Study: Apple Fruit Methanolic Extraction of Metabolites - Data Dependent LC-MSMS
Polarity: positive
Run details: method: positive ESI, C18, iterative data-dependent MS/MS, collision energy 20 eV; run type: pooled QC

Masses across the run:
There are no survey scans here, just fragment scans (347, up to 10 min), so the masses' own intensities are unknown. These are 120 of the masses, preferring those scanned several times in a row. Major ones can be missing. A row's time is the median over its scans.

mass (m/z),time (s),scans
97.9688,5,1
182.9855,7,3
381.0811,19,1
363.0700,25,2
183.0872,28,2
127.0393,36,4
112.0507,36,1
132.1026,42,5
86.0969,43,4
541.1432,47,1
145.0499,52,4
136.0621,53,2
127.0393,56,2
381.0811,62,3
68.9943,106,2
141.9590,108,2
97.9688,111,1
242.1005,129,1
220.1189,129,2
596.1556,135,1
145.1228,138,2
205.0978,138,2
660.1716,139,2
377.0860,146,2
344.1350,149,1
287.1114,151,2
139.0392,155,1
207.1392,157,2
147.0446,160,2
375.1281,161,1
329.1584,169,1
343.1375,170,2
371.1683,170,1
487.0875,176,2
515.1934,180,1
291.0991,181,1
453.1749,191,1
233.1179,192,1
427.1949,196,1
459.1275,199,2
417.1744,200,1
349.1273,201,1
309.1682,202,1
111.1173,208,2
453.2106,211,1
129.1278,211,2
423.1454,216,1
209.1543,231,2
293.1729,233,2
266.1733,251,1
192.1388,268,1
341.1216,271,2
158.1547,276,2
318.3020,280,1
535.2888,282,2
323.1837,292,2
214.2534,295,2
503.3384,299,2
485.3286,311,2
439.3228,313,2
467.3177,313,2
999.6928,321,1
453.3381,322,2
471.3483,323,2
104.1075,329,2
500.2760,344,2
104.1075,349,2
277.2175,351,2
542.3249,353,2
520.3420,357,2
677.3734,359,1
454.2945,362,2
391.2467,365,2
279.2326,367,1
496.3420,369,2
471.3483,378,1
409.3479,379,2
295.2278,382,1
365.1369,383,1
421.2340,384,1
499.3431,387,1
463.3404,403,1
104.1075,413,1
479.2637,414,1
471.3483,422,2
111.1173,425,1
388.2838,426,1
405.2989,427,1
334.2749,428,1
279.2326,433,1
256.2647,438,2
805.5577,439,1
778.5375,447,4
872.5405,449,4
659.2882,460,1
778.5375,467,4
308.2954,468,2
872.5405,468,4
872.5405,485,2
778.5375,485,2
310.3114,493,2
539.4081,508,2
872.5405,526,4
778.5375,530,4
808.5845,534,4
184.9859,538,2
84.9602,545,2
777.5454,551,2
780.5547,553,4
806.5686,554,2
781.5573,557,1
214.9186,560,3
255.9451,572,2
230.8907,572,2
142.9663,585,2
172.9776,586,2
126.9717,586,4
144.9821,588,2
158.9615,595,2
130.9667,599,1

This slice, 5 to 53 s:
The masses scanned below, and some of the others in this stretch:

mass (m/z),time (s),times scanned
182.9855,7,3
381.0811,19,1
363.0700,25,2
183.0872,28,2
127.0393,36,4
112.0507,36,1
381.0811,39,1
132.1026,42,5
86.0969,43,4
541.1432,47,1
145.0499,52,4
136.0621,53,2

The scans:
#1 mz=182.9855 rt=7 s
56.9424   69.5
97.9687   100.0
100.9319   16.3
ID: Likely iron adduct ion: FeC5H7N2O2+.

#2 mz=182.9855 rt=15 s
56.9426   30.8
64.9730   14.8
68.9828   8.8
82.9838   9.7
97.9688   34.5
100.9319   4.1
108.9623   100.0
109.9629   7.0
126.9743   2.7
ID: Likely inorganic or metal-containing ion.

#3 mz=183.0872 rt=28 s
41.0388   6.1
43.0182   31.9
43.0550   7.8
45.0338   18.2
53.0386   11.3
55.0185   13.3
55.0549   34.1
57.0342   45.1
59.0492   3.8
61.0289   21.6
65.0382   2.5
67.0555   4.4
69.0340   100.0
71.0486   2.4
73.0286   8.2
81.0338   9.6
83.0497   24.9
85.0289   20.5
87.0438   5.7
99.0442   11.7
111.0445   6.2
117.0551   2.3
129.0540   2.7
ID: Tentative: Mannitol (C6H14O6, [M+H]+), OCC(O)C(O)C(O)C(O)CO, or a close isomer. Belongs to Organic oxygen compounds / Organooxygen compounds.
Annotated peaks:
  129.0540 C6H9O3+ (loss of 3 H2O)
  117.0551 C5H9O3+
  111.0445 C6H7O2+
  99.0442 C5H7O2+
  87.0438 C4H7O2+
  85.0289 C4H5O2+
  83.0497 C5H7O+
  81.0338 C5H5O+
  73.0286 C3H5O2+
  71.0486 C4H7O+
  69.0340 C4H5O+
  61.0289 C2H5O2+
  59.0492 C3H7O+
  57.0342 C3H5O+
  55.0549 C4H7+
  55.0185 C3H3O+
  53.0386 C4H5+
  45.0338 C2H5O+
  43.0550 C3H7+
  43.0182 C2H3O+
  41.0388 C3H5+

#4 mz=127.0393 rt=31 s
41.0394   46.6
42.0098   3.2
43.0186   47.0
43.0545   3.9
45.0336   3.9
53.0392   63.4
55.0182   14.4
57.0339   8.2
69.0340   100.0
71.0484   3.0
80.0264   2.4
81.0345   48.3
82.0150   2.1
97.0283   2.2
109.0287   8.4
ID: Ion formula C6H7O3+; adduct and structure open.
Annotated peaks:
  109.0287 C6H5O2+ (loss of H2O)
  81.0345 C5H5O+ (loss of CH2O2)
  69.0340 C4H5O+ (loss of C2H2O2)
  57.0339 C3H5O+ (loss of C3H2O2)
  55.0182 C3H3O+ (loss of C3H4O2)
  53.0392 C4H5+ (loss of C2H2O3)
  43.0186 C2H3O+ (loss of C4H4O2)
  41.0394 C3H5+ (loss of C3H2O3)

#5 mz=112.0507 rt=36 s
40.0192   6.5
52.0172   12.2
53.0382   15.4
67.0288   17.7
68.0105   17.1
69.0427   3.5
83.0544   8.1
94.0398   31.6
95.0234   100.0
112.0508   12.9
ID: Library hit: Cytosine; C4H5N3O; [M+H]+; Nc1cc[nH]c(=O)n1. (Organoheterocyclic compounds / Diazines).
Annotated peaks:
  112.0508 C4H6N3O+ precursor
  95.0234 C4H3N2O+ (loss of NH3)
  94.0398 C4H4N3+ (loss of H2O)
  67.0288 C3H3N2+ (loss of CH3NO)
  40.0192 C2H2N+ (loss of C2H4N2O)

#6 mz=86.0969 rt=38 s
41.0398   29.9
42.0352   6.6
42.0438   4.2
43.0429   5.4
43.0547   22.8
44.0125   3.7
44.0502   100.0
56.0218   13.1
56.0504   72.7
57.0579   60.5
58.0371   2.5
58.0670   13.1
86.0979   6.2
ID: Ion formula C5H12N+; adduct and structure open. May be an in-source fragment.
Annotated peaks:
  56.0504 C3H6N+ (loss of C2H6)
  44.0502 C2H6N+ (loss of C3H6)
  43.0547 C3H7+ (loss of C2H5N)

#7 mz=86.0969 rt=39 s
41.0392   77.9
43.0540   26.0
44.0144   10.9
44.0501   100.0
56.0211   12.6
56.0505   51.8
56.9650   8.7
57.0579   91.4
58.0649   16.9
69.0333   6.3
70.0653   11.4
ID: Ion formula C5H12N+; adduct and structure open. May be an in-source fragment.
Annotated peaks:
  70.0653 C4H8N+ (loss of CH4)
  58.0649 C3H8N+ (loss of C2H4)
  56.0505 C3H6N+ (loss of C2H6)
  44.0501 C2H6N+ (loss of C3H6)
  43.0540 C3H7+ (loss of C2H5N)
  41.0392 C3H5+ (loss of C2H7N)

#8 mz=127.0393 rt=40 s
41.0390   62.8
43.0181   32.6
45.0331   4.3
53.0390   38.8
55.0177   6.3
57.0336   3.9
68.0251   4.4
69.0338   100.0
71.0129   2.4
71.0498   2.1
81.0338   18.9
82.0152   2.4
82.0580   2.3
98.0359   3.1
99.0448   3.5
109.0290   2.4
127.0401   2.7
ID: Ion formula C6H7O3+; adduct and structure open.
Annotated peaks:
  127.0401 C6H7O3+ precursor
  81.0338 C5H5O+ (loss of CH2O2)
  69.0338 C4H5O+ (loss of C2H2O2)
  55.0177 C3H3O+ (loss of C3H4O2)
  53.0390 C4H5+ (loss of C2H2O3)
  45.0331 C2H5O+ (loss of C4H2O2)
  43.0181 C2H3O+ (loss of C4H4O2)
  41.0390 C3H5+ (loss of C3H2O3)

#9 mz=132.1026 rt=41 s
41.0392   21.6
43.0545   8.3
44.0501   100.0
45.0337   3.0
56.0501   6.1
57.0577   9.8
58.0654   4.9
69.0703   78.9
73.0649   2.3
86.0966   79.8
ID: Formula C6H13NO2, ion [M+H]+. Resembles Isoleucine (CCC(C)C(N)C(=O)O) but not peak for peak; possibly an isomer. Could also be Leucine (CC(C)CC(N)C(=O)O). Class: Organic acids and derivatives / Carboxylic acids and derivatives.
Annotated peaks:
  86.0966 C5H12N+ (loss of CH2O2)
  73.0649 C4H9O+ (loss of C2H5NO)
  69.0703 C5H9+ (loss of CH5NO2)
  58.0654 C3H8N+ (loss of C3H6O2)
  56.0501 C3H6N+ (loss of C3H8O2)
  45.0337 C2H5O+ (loss of C4H9NO)
  44.0501 C2H6N+ (loss of C4H8O2)
  41.0392 C3H5+ (loss of C3H9NO2)

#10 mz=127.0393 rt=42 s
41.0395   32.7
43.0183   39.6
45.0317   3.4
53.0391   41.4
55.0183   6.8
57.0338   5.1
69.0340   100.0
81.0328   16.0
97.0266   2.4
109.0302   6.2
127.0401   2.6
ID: Ion formula C6H7O3+; adduct and structure open.
Annotated peaks:
  127.0401 C6H7O3+ precursor
  81.0328 C5H5O+ (loss of CH2O2)
  69.0340 C4H5O+ (loss of C2H2O2)
  57.0338 C3H5O+ (loss of C3H2O2)
  55.0183 C3H3O+ (loss of C3H4O2)
  53.0391 C4H5+ (loss of C2H2O3)
  43.0183 C2H3O+ (loss of C4H4O2)
  41.0395 C3H5+ (loss of C3H2O3)

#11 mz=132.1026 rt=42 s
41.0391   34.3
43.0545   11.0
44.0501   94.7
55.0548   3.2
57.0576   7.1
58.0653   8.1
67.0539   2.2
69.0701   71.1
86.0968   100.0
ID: [M+H]+ of C6H13NO2. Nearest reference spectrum Isoleucine, CCC(C)C(N)C(=O)O; the fit is partial, so an isomer is as likely. The spectrum does not separate it from Norleucine (CCCCC(N)C(=O)O). (Organic acids and derivatives > Carboxylic acids and derivatives).
Annotated peaks:
  86.0968 C5H12N+ (loss of CH2O2)
  69.0701 C5H9+ (loss of CH5NO2)
  67.0539 C5H7+
  58.0653 C3H8N+ (loss of C3H6O2)
  55.0548 C4H7+ (loss of C2H7NO2)
  44.0501 C2H6N+ (loss of C4H8O2)
  41.0391 C3H5+ (loss of C3H9NO2)

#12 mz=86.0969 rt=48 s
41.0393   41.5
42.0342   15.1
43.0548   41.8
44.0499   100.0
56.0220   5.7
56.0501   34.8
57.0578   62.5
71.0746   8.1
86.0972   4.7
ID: Ion formula C5H12N+; adduct and structure open. May be an in-source fragment.
Annotated peaks:
  86.0972 C5H12N+ precursor
  56.0501 C3H6N+ (loss of C2H6)
  44.0499 C2H6N+ (loss of C3H6)
  43.0548 C3H7+ (loss of C2H5N)
  42.0342 C2H4N+ (loss of C3H8)
  41.0393 C3H5+ (loss of C2H7N)

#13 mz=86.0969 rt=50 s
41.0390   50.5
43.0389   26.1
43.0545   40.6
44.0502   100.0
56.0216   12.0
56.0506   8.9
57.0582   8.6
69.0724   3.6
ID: Ion formula C5H12N+; adduct and structure open. May be an in-source fragment.
Annotated peaks:
  56.0506 C3H6N+ (loss of C2H6)
  44.0502 C2H6N+ (loss of C3H6)
  43.0545 C3H7+ (loss of C2H5N)
  41.0390 C3H5+ (loss of C2H7N)

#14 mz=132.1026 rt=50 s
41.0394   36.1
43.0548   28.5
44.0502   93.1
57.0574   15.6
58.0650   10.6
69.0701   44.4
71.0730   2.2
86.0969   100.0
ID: [M+H]+ of C6H13NO2. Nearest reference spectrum Isoleucine, CCC(C)C(N)C(=O)O; the fit is partial, so an isomer is as likely. Ambiguous: Leucine (CC(C)CC(N)C(=O)O) fits too. Belongs to Organic acids and derivatives > Carboxylic acids and derivatives.
Annotated peaks:
  86.0969 C5H12N+ (loss of CH2O2)
  69.0701 C5H9+ (loss of CH5NO2)
  58.0650 C3H8N+ (loss of C3H6O2)
  44.0502 C2H6N+ (loss of C4H8O2)
  41.0394 C3H5+ (loss of C3H9NO2)

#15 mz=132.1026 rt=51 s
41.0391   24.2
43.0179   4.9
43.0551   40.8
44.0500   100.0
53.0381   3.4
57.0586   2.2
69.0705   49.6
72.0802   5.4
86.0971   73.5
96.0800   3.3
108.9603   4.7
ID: [M+H]+ of C6H13NO2; a weak lead is Isoleucine, CCC(C)C(N)C(=O)O or something close to it. Likely class: Carboxylic acids and derivatives.
Annotated peaks:
  86.0971 C5H12N+ (loss of CH2O2)
  72.0802 C4H10N+ (loss of C2H4O2)
  69.0705 C5H9+ (loss of CH5NO2)
  44.0500 C2H6N+ (loss of C4H8O2)
  43.0551 C3H7+ (loss of C3H7NO2)
  43.0179 C2H3O+ (loss of C4H11NO)
  41.0391 C3H5+ (loss of C3H9NO2)

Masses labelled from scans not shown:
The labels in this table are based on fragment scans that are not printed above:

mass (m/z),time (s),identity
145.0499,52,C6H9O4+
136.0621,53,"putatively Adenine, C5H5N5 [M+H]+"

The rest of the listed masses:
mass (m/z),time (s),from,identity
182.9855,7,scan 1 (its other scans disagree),probably an iron adduct ion
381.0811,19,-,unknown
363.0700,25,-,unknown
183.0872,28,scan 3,"tentatively Mannitol or an isomer, C6H14O6 [M+H]+"
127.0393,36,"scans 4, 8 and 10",C6H7O3+
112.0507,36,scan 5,"putatively Cytosine, C4H5N3O [M+H]+"
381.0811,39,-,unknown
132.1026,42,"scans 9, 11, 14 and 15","tentatively Isoleucine or an isomer, C6H13NO2 [M+H]+"
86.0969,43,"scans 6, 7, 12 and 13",C5H12N+
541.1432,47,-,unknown